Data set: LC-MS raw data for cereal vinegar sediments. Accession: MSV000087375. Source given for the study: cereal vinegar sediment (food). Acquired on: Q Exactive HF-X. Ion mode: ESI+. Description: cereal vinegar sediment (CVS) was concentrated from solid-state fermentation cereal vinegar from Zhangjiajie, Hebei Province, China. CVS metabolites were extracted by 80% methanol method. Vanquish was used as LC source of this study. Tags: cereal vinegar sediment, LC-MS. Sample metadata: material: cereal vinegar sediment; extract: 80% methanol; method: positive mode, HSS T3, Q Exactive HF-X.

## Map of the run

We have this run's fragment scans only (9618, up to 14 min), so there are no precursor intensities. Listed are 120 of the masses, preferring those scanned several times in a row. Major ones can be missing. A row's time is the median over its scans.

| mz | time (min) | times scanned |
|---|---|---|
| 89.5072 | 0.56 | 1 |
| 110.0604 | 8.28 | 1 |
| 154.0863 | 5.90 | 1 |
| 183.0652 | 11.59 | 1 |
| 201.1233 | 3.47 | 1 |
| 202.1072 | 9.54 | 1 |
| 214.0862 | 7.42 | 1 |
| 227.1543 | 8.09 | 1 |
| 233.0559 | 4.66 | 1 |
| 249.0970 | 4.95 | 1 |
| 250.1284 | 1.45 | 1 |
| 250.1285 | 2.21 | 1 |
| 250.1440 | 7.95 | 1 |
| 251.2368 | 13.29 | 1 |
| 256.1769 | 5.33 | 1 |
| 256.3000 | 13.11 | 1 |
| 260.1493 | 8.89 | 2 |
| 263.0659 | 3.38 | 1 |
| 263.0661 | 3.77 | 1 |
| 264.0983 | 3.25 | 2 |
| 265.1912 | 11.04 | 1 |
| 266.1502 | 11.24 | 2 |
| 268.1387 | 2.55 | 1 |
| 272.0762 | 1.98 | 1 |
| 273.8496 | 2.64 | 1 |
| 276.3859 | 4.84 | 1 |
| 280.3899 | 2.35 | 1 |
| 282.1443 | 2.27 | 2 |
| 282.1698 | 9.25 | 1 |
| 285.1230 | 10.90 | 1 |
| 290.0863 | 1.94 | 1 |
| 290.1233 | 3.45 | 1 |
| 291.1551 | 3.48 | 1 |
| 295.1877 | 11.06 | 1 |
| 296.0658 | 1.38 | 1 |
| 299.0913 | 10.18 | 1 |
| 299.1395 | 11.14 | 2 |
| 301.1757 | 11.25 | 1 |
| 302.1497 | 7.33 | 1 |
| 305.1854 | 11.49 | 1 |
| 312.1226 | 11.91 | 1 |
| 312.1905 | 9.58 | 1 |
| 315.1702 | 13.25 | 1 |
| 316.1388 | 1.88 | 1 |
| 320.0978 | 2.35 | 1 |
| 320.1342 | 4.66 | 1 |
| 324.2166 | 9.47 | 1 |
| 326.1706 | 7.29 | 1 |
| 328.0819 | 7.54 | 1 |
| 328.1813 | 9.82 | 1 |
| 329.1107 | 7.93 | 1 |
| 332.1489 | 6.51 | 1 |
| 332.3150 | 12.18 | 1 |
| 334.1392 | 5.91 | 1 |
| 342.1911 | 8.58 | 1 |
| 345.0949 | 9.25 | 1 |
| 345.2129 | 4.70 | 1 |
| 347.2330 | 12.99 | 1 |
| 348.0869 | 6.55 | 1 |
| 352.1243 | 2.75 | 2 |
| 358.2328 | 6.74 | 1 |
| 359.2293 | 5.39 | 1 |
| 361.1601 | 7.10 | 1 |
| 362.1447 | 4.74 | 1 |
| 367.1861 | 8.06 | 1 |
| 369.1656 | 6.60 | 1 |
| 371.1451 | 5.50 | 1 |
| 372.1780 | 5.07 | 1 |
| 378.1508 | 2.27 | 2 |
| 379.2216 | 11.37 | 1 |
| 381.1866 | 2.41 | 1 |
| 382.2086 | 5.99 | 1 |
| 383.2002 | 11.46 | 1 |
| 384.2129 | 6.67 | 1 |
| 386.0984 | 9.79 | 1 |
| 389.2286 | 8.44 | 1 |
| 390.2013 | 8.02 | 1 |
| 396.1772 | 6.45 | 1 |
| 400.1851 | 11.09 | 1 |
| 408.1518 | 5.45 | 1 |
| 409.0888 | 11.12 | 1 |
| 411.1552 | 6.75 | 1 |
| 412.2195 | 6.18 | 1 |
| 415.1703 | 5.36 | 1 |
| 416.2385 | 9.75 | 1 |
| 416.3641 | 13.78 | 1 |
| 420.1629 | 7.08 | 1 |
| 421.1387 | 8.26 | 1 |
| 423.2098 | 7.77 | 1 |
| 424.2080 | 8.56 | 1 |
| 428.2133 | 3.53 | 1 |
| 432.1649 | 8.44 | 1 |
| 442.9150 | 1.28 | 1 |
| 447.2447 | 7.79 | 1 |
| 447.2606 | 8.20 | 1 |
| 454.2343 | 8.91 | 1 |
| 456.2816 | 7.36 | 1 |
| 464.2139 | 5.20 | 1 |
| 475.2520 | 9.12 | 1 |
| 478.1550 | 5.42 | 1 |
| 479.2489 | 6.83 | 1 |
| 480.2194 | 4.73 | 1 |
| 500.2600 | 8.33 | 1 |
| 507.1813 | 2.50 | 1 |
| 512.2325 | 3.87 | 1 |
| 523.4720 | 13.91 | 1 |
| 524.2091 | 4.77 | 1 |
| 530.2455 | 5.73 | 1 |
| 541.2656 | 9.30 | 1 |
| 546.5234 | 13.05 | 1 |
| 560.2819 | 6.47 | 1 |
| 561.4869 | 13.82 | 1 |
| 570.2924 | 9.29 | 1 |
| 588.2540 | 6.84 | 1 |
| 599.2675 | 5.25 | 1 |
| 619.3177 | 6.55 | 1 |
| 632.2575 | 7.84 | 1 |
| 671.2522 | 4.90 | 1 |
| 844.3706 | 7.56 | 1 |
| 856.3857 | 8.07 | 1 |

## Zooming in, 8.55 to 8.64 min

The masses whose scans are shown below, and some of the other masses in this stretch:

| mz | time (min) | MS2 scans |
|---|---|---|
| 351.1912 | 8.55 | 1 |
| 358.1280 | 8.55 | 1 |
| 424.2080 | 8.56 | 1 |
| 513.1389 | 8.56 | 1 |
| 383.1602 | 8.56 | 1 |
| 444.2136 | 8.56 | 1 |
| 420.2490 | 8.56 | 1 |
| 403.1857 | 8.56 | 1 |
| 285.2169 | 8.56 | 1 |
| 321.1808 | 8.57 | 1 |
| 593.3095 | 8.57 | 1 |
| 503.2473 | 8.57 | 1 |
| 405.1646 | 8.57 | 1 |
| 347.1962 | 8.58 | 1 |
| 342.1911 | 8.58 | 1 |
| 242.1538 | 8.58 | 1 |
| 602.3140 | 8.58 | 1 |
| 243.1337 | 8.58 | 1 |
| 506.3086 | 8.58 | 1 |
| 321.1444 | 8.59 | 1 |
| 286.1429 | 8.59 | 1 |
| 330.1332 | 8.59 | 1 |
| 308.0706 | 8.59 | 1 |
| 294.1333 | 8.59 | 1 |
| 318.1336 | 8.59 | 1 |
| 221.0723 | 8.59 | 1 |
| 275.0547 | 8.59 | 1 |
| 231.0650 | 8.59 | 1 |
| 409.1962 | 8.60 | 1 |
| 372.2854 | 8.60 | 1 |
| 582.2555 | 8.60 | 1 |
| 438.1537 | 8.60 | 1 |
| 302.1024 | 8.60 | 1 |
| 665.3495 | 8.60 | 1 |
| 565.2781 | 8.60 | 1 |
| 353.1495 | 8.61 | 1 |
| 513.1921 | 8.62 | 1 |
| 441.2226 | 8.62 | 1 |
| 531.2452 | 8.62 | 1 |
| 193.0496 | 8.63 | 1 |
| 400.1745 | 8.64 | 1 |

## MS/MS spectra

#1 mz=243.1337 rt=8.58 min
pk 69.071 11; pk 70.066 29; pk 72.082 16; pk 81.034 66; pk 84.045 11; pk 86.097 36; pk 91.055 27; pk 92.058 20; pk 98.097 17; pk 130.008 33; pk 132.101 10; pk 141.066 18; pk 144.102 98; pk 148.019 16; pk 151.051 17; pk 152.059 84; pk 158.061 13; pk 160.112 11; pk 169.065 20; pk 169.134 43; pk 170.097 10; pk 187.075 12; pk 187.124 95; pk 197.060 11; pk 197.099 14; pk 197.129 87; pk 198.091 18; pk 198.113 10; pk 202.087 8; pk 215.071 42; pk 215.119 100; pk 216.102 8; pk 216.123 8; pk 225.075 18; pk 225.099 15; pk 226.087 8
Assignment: Ion C11H19N2O4+, likely [M+H]+ of C11H18N2O4; structure open. Estimated probability 0.94.
Peaks:
  69.071 C5H9+
  70.066 C4H8N+
  72.082 C4H10N+
  81.034 C5H5O+
  84.045 C4H6NO+
  86.097 C5H12N+
  91.055 C7H7+
  98.097 C6H12N+
  141.066 C6H9N2O2+
  144.102 C7H14NO2+ (loss of C4H5NO2)
  152.059 C7H8N2O2+•
  158.061 C10H8NO+
  169.134 C9H17N2O+ (loss of C2H2O3)
  197.129 C10H17N2O2+ (loss of CH2O2)
  198.113 C10H16NO3+ (loss of CH3NO)

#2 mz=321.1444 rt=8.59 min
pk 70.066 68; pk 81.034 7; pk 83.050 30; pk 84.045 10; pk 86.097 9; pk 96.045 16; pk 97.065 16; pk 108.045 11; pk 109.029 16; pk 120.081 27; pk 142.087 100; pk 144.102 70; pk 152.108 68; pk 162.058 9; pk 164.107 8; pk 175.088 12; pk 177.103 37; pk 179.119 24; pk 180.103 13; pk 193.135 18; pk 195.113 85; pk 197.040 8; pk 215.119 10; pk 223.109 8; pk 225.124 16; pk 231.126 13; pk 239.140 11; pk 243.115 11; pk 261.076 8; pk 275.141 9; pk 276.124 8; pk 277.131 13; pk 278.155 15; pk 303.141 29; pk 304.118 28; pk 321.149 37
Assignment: Ion C16H21N2O5+, likely [M+H]+ of C16H20N2O5; structure open. Estimated probability 0.83.
Peaks:
  70.066 C4H8N+
  81.034 C5H5O+
  83.050 C5H7O+
  84.045 C4H6NO+
  86.097 C5H12N+
  96.045 C5H6NO+
  97.065 C6H9O+
  108.045 C6H6NO+
  109.029 C6H5O2+
  120.081 C8H10N+
  142.087 C7H12NO2+
  144.102 C7H14NO2+
  152.108 C9H14NO+
  164.107 C10H14NO+
  175.088 C10H11N2O+
  177.103 C10H13N2O+
  179.119 C10H15N2O+
  180.103 C10H14NO2+
  193.135 C11H17N2O+
  195.113 C10H15N2O2+
  215.119 C13H15N2O+
  223.109 C11H15N2O3+ (loss of C5H6O2)
  225.124 C11H17N2O3+ (loss of C5H4O2)
  231.126 C14H17NO2+•
  239.140 C12H19N2O3+ (loss of C4H2O2)
  243.115 C14H15N2O2+ (loss of C2H6O3)
  261.076 C14H13O5+ (loss of C2H8N2)
  276.124 C15H18NO4+ (loss of CH3NO)
  277.131 C15H19NO4+•
  321.149 C16H21N2O5+ (precursor)

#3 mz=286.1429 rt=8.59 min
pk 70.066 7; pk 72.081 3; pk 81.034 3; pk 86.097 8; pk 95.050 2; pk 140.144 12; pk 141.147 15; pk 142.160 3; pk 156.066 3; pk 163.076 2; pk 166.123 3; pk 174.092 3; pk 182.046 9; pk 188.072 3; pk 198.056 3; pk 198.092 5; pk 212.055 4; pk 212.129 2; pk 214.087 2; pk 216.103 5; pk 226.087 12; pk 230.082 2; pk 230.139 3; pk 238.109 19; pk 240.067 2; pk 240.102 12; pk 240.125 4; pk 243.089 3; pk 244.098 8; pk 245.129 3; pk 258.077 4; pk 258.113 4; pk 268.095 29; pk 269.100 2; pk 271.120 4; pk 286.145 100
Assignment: Precursor loses C2H4 to 258.113, C3H6 to 244.098, C2H6O to 240.102. Low-mass fragments fit 166.123 C10H16NO+, 156.066 C7H10NO3+, 142.160 C9H20N+, 140.144 C9H18N+, 95.050 C6H7O+, 86.097 C5H12N+, 81.034 C5H5O+, 72.081 C4H10N+, 70.066 C4H8N+. Often a marker: 86.097 (leucine or isoleucine immonium), 70.066 (proline immonium); isomers are possible. Formula: undetermined. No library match.

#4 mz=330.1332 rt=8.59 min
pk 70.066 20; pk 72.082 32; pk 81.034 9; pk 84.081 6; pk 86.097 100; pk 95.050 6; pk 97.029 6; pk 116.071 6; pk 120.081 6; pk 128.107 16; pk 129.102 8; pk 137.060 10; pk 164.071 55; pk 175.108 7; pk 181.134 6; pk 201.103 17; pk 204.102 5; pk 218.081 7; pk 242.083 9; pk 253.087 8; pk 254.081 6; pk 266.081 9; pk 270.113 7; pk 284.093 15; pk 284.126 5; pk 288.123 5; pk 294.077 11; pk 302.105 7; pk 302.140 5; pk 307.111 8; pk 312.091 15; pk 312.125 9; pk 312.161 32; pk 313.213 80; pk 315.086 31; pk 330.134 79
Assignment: Tentative composition C18H20NO5+. This ion alone may not settle the call. Estimated probability 0.70.
Peaks:
  70.066 C4H8N+
  72.082 C4H10N+
  81.034 C5H5O+
  84.081 C5H10N+
  86.097 C5H12N+
  95.050 C6H7O+
  97.029 C5H5O2+
  116.071 C5H10NO2+
  120.081 C8H10N+
  128.107 C7H14NO+
  137.060 C8H9O2+
  164.071 C9H10NO2+
  204.102 C12H14NO2+
  218.081 C12H12NO3+
  242.083 C14H12NO3+ (loss of C4H8O2)
  253.087 C16H13O3+ (loss of C2H7NO2)
  270.113 C16H16NO3+ (loss of C2H4O2)
  284.093 C16H14NO4+ (loss of C2H6O)
  288.123 C16H18NO4+ (loss of C2H2O)
  302.105 C16H16NO5+ (loss of C2H4)
  302.140 C17H20NO4+ (loss of CO)
  312.125 C18H18NO4+ (loss of H2O)
  330.134 C18H20NO5+ (precursor)

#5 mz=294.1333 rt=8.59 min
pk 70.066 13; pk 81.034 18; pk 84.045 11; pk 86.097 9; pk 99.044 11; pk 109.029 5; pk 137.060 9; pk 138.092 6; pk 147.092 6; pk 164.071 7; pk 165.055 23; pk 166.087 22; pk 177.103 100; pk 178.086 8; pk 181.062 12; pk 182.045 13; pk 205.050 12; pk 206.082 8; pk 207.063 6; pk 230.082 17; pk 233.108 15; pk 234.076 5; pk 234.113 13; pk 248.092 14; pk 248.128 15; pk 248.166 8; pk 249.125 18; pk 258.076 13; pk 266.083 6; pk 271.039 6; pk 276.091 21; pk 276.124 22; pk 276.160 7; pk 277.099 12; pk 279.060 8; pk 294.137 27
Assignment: Tentative composition C15H20NO5+. Estimated probability 0.78.
Peaks:
  70.066 C4H8N+
  81.034 C5H5O+
  84.045 C4H6NO+
  86.097 C5H12N+
  99.044 C5H7O2+
  109.029 C6H5O2+
  137.060 C8H9O2+
  138.092 C8H12NO+
  164.071 C9H10NO2+
  165.055 C9H9O3+
  166.087 C9H12NO2+
  178.086 C10H12NO2+
  182.045 C8H8NO4+
  205.050 C11H9O4+ (loss of C4H11NO)
  206.082 C11H12NO3+ (loss of C4H8O2)
  230.082 C13H12NO3+
  234.113 C13H16NO3+ (loss of C2H4O2)
  248.092 C13H14NO4+ (loss of C2H6O)
  248.128 C14H18NO3+ (loss of CH2O2)
  276.124 C15H18NO4+ (loss of H2O)
  294.137 C15H20NO5+ (precursor)

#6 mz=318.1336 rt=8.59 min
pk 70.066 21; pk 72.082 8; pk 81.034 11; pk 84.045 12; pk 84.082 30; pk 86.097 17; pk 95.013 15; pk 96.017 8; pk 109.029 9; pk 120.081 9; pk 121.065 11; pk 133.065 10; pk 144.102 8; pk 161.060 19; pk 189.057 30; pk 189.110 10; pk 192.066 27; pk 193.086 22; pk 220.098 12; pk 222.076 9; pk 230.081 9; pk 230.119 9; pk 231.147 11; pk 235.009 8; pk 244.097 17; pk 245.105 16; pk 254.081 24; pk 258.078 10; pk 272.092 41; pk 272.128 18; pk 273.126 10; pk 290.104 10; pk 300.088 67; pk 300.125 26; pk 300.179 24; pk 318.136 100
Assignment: Tentative composition C17H20NO5+. Estimated probability 0.82.
Peaks:
  70.066 C4H8N+
  72.082 C4H10N+
  81.034 C5H5O+
  84.045 C4H6NO+
  84.082 C5H10N+
  86.097 C5H12N+
  95.013 C5H3O2+
  109.029 C6H5O2+
  120.081 C8H10N+
  121.065 C8H9O+
  133.065 C9H9O+
  144.102 C7H14NO2+
  161.060 C10H9O2+
  192.066 C10H10NO3+
  193.086 C11H13O3+
  220.098 C12H14NO3+ (loss of C5H6O2)
  230.081 C13H12NO3+ (loss of C4H8O2)
  230.119 C14H16NO2+ (loss of C3H4O3)
  245.105 C14H15NO3+•
  254.081 C15H12NO3+
  272.092 C15H14NO4+ (loss of C2H6O)
  272.128 C16H18NO3+ (loss of CH2O2)
  290.104 C15H16NO5+ (loss of C2H4)
  300.125 C17H18NO4+ (loss of H2O)
  318.136 C17H20NO5+ (precursor)

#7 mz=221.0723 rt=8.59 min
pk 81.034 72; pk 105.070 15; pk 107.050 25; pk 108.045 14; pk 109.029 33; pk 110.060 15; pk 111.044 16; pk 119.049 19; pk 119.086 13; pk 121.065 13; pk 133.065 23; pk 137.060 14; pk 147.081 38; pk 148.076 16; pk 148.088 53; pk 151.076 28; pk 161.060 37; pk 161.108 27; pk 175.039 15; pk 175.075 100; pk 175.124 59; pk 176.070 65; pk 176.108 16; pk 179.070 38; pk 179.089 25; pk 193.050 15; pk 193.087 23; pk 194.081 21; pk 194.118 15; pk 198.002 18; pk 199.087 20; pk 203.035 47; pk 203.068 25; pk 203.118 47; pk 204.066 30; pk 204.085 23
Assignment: Low-mass fragments fit 119.086 C9H11+, 107.050 C7H7O+, 105.070 C8H9+, 81.034 C5H5O+. Formula: undetermined. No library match.

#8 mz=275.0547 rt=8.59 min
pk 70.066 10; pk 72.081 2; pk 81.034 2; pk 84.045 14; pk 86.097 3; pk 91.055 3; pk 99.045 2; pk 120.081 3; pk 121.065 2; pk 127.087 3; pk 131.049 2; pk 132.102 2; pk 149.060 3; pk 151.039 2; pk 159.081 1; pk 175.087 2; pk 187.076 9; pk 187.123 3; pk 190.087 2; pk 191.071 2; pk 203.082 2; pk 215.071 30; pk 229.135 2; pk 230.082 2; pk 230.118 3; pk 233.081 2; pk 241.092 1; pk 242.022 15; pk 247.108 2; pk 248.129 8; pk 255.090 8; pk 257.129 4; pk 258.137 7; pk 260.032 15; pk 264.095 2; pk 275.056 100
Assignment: Likely calcium adduct ion: CaC8H15N2O6+. Estimated probability 0.61.

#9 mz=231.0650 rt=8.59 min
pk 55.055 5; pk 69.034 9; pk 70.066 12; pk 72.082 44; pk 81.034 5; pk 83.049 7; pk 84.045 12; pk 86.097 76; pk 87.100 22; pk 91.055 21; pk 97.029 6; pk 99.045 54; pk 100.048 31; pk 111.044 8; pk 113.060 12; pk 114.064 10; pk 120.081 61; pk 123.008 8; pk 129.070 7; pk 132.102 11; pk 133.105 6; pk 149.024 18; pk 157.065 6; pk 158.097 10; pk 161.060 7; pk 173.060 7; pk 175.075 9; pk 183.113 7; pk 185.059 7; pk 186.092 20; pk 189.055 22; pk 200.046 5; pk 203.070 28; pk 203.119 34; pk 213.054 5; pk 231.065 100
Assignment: Precursor loses CO to 203.070, C2H2O to 189.055. Low-mass fragments fit 129.070 C10H9+, 113.060 C6H9O2+, 111.044 C6H7O2+, 99.045 C5H7O2+, 97.029 C5H5O2+, 91.055 C7H7+, 86.097 C5H12N+, 84.045 C4H6NO+, 83.049 C5H7O+, 81.034 C5H5O+, 72.082 C4H10N+, 70.066 C4H8N+, 69.034 C4H5O+, 55.055 C4H7+. Often a marker: 91.055 (benzyl or tropylium), 86.097 (leucine or isoleucine immonium), 84.045 (glutamate or glutamine fragment); isomers are possible. Formula: undetermined. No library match.

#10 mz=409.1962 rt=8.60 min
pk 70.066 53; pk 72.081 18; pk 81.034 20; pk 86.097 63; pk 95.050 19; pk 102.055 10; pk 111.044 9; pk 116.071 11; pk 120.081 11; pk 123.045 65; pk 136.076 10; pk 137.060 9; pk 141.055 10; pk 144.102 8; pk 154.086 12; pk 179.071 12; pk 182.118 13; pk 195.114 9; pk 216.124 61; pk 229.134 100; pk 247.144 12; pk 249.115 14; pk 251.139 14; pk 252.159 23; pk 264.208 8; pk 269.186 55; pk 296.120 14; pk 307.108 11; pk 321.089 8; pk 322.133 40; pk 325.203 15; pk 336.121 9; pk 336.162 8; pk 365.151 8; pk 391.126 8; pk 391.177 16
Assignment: Precursor loses C6H10O5 to 247.144, C6H12O6 to 229.134. Low-mass fragments fit 141.055 C7H9O3+, 123.045 C7H7O2+, 120.081 C8H10N+, 116.071 C5H10NO2+, 102.055 C4H8NO2+, 95.050 C6H7O+, 86.097 C5H12N+, 81.034 C5H5O+, 72.081 C4H10N+, 70.066 C4H8N+. Often a marker: 86.097 (leucine or isoleucine immonium), 70.066 (proline immonium); isomers are possible. Formula: undetermined. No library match.

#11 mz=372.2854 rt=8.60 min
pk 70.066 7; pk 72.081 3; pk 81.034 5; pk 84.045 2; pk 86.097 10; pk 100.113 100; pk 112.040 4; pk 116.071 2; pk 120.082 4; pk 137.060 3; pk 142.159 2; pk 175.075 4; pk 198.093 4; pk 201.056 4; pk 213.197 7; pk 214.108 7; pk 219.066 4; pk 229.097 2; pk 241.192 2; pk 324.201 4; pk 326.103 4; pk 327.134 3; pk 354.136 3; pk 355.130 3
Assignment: Ion C19H38N3O4+, likely [M+H]+ of C19H37N3O4; structure open. Estimated probability 0.99.
Peaks:
  70.066 C4H8N+
  81.034 C5H5O+
  86.097 C5H12N+
  100.113 C6H14N+
  198.093 C13H12NO+
  213.197 C12H25N2O+
  214.108 C10H16NO4+

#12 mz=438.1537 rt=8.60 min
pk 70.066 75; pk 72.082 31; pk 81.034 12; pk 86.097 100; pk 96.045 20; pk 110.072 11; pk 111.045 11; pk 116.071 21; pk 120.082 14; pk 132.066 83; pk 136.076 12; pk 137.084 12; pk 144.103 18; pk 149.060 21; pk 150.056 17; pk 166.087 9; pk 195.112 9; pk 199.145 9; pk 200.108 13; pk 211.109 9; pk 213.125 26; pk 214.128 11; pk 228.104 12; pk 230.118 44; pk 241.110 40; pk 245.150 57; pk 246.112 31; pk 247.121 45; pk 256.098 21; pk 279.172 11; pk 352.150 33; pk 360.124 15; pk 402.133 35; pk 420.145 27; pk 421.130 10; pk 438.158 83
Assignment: Precursor loses H2O to 420.145. Candidate ion formulas, none certain: C16H28N3O9S+, score 0.84. Under C16H28N3O9S+: fragments: 421.130 C16H25N2O9S+, 420.145 C16H26N3O8S+, 402.133 C16H24N3O7S+, 360.124 C14H22N3O6S+, 279.172 C15H23N2O3+, 245.150 C11H21N2O4+, 230.118 C14H16NO2+, 228.104 C14H14NO2+, 213.125 C10H17N2O3+, 211.109 C10H15N2O3+, 200.108 C13H14NO+, 199.145 C10H19N2O2+, 166.087 C9H12NO2+, 150.056 C8H8NO2+, 149.060 C9H9O2+, 144.103 C7H14NO2+, 136.076 C8H10NO+, 132.066 C5H10NO3+, 120.082 C8H10N+, 116.071 C5H10NO2+, 111.045 C6H7O2+, 110.072 C5H8N3+, 96.045 C5H6NO+, 86.097 C5H12N+, 81.034 C5H5O+, 72.082 C4H10N+, 70.066 C4H8N+. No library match.

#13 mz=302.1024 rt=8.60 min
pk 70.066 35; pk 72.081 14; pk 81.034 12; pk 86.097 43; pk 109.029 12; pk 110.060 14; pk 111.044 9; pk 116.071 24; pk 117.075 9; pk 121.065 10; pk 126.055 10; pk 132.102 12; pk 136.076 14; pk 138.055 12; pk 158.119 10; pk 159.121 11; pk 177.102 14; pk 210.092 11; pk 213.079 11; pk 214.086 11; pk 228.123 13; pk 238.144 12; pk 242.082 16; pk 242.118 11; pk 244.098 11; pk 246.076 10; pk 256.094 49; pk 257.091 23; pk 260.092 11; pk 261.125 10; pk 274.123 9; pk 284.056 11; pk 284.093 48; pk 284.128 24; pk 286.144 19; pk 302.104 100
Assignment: Ion C16H16NO5+, likely [M+H]+ of C16H15NO5; structure open. Estimated probability 0.89.
Peaks:
  70.066 C4H8N+
  72.081 C4H10N+
  81.034 C5H5O+
  109.029 C6H5O2+
  110.060 C6H8NO+
  111.044 C6H7O2+
  116.071 C5H10NO2+
  121.065 C8H9O+
  126.055 C6H8NO2+
  136.076 C8H10NO+
  138.055 C7H8NO2+
  210.092 C14H12NO+ (loss of C2H4O4)
  213.079 C13H11NO2+•
  214.086 C13H12NO2+ (loss of C3H4O3)
  242.082 C14H12NO3+ (loss of C2H4O2)
  244.098 C14H14NO3+ (loss of C2H2O2)
  246.076 C13H12NO4+ (loss of C3H4O)
  260.092 C14H14NO4+ (loss of C2H2O)
  284.093 C16H14NO4+ (loss of H2O)
  302.104 C16H16NO5+ (precursor)

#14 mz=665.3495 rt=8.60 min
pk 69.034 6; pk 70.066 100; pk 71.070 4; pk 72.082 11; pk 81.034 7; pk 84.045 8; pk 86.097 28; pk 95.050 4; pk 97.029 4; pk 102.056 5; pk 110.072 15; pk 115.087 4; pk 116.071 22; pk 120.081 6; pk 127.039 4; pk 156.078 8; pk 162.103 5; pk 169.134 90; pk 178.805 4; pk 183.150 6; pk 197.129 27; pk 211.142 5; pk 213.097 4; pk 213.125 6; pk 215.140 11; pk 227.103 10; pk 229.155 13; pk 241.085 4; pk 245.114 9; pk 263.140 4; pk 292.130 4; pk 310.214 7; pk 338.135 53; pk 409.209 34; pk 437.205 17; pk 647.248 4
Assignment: Tentative composition C31H49N6O10+. This spectrum alone may not be enough to confirm it. Estimated probability 0.55.
Possible structures for C31H48N6O10 [M+H]+ (probability):
  CCC(C)C(NC(=O)C(N)CCC(=O)O)C(=O)NC(CCC(=O)O)C(=O)NC(CCCCN)C(=O)NC(Cc1ccccc1)C(=O)O (in silico): 11%
  something else: 89%
Peaks:
  69.034 C4H5O+
  70.066 C4H8N+
  72.082 C4H10N+
  81.034 C5H5O+
  84.045 C4H6NO+
  86.097 C5H12N+
  95.050 C6H7O+
  97.029 C5H5O2+
  102.056 C4H8NO2+
  110.072 C5H8N3+
  116.071 C5H10NO2+
  120.081 C8H10N+
  127.039 C6H7O3+
  156.078 C6H10N3O2+
  162.103 C9H12N3+
  169.134 C9H17N2O+
  183.150 C10H19N2O+
  197.129 C10H17N2O2+
  213.125 C10H17N2O3+
  215.140 C10H19N2O3+
  227.103 C10H15N2O4+
  229.155 C11H21N2O3+
  241.085 C11H9N6O+
  245.114 C10H17N2O5+
  263.140 C14H19N2O3+
  310.214 C16H28N3O3+
  437.205 C20H29N4O7+

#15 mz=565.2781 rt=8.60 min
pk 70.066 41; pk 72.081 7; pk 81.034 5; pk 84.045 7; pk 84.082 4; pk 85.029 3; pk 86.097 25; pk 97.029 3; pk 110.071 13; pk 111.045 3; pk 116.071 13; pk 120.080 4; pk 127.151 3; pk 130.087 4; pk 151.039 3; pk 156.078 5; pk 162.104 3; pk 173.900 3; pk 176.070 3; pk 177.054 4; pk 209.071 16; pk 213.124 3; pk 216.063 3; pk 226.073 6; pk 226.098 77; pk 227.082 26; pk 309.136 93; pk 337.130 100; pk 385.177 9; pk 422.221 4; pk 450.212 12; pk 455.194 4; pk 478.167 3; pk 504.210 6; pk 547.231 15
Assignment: Low-mass fragments fit 116.071 C5H10NO2+, 110.071 C5H8N3+, 86.097 C5H12N+, 84.045 C4H6NO+, 81.034 C5H5O+, 72.081 C4H10N+, 70.066 C4H8N+. Often a marker: 86.097 (leucine or isoleucine immonium), 70.066 (proline immonium); isomers are possible. Formula: undetermined. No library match.

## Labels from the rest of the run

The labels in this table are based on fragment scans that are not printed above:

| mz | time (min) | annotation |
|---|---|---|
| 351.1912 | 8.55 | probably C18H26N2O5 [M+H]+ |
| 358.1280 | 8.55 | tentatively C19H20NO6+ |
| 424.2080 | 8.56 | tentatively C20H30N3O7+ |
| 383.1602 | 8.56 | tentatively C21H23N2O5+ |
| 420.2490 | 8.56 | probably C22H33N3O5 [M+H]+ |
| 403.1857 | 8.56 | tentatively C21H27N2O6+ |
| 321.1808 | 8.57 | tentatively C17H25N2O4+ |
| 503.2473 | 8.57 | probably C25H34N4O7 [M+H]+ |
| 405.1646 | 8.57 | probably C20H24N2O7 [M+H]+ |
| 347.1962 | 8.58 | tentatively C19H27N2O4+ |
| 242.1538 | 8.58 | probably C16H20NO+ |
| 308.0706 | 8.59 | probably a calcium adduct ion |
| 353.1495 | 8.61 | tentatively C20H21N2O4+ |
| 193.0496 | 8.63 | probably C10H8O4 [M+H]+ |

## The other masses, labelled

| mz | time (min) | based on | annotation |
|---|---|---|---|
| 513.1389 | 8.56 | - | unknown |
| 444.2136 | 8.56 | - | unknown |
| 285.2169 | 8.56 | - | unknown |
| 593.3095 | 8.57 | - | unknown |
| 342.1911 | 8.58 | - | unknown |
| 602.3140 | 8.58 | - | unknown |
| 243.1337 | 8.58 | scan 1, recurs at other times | probably C11H18N2O4 [M+H]+ (perhaps background, or a peak's tail) |
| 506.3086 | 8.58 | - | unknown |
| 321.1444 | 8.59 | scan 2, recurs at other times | probably C16H20N2O5 [M+H]+ (perhaps background, or a peak's tail) |
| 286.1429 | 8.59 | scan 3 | unknown |
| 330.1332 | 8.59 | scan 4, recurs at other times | tentatively C18H20NO5+ (perhaps background, or a peak's tail) |
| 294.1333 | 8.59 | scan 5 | tentatively C15H20NO5+ |
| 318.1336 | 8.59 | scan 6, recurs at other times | tentatively C17H20NO5+ (perhaps background, or a peak's tail) |
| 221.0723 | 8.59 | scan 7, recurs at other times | unknown (perhaps background, or a peak's tail) |
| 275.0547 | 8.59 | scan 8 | probably a calcium adduct ion |
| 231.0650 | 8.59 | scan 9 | unknown |
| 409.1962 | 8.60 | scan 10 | unknown |
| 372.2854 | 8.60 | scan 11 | probably C19H37N3O4 [M+H]+ |
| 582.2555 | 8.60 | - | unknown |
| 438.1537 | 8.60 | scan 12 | unknown |
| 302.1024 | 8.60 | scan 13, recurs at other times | probably C16H15NO5 [M+H]+ (perhaps background, or a peak's tail) |
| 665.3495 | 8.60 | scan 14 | tentatively C31H49N6O10+ |
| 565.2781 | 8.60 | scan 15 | unknown |
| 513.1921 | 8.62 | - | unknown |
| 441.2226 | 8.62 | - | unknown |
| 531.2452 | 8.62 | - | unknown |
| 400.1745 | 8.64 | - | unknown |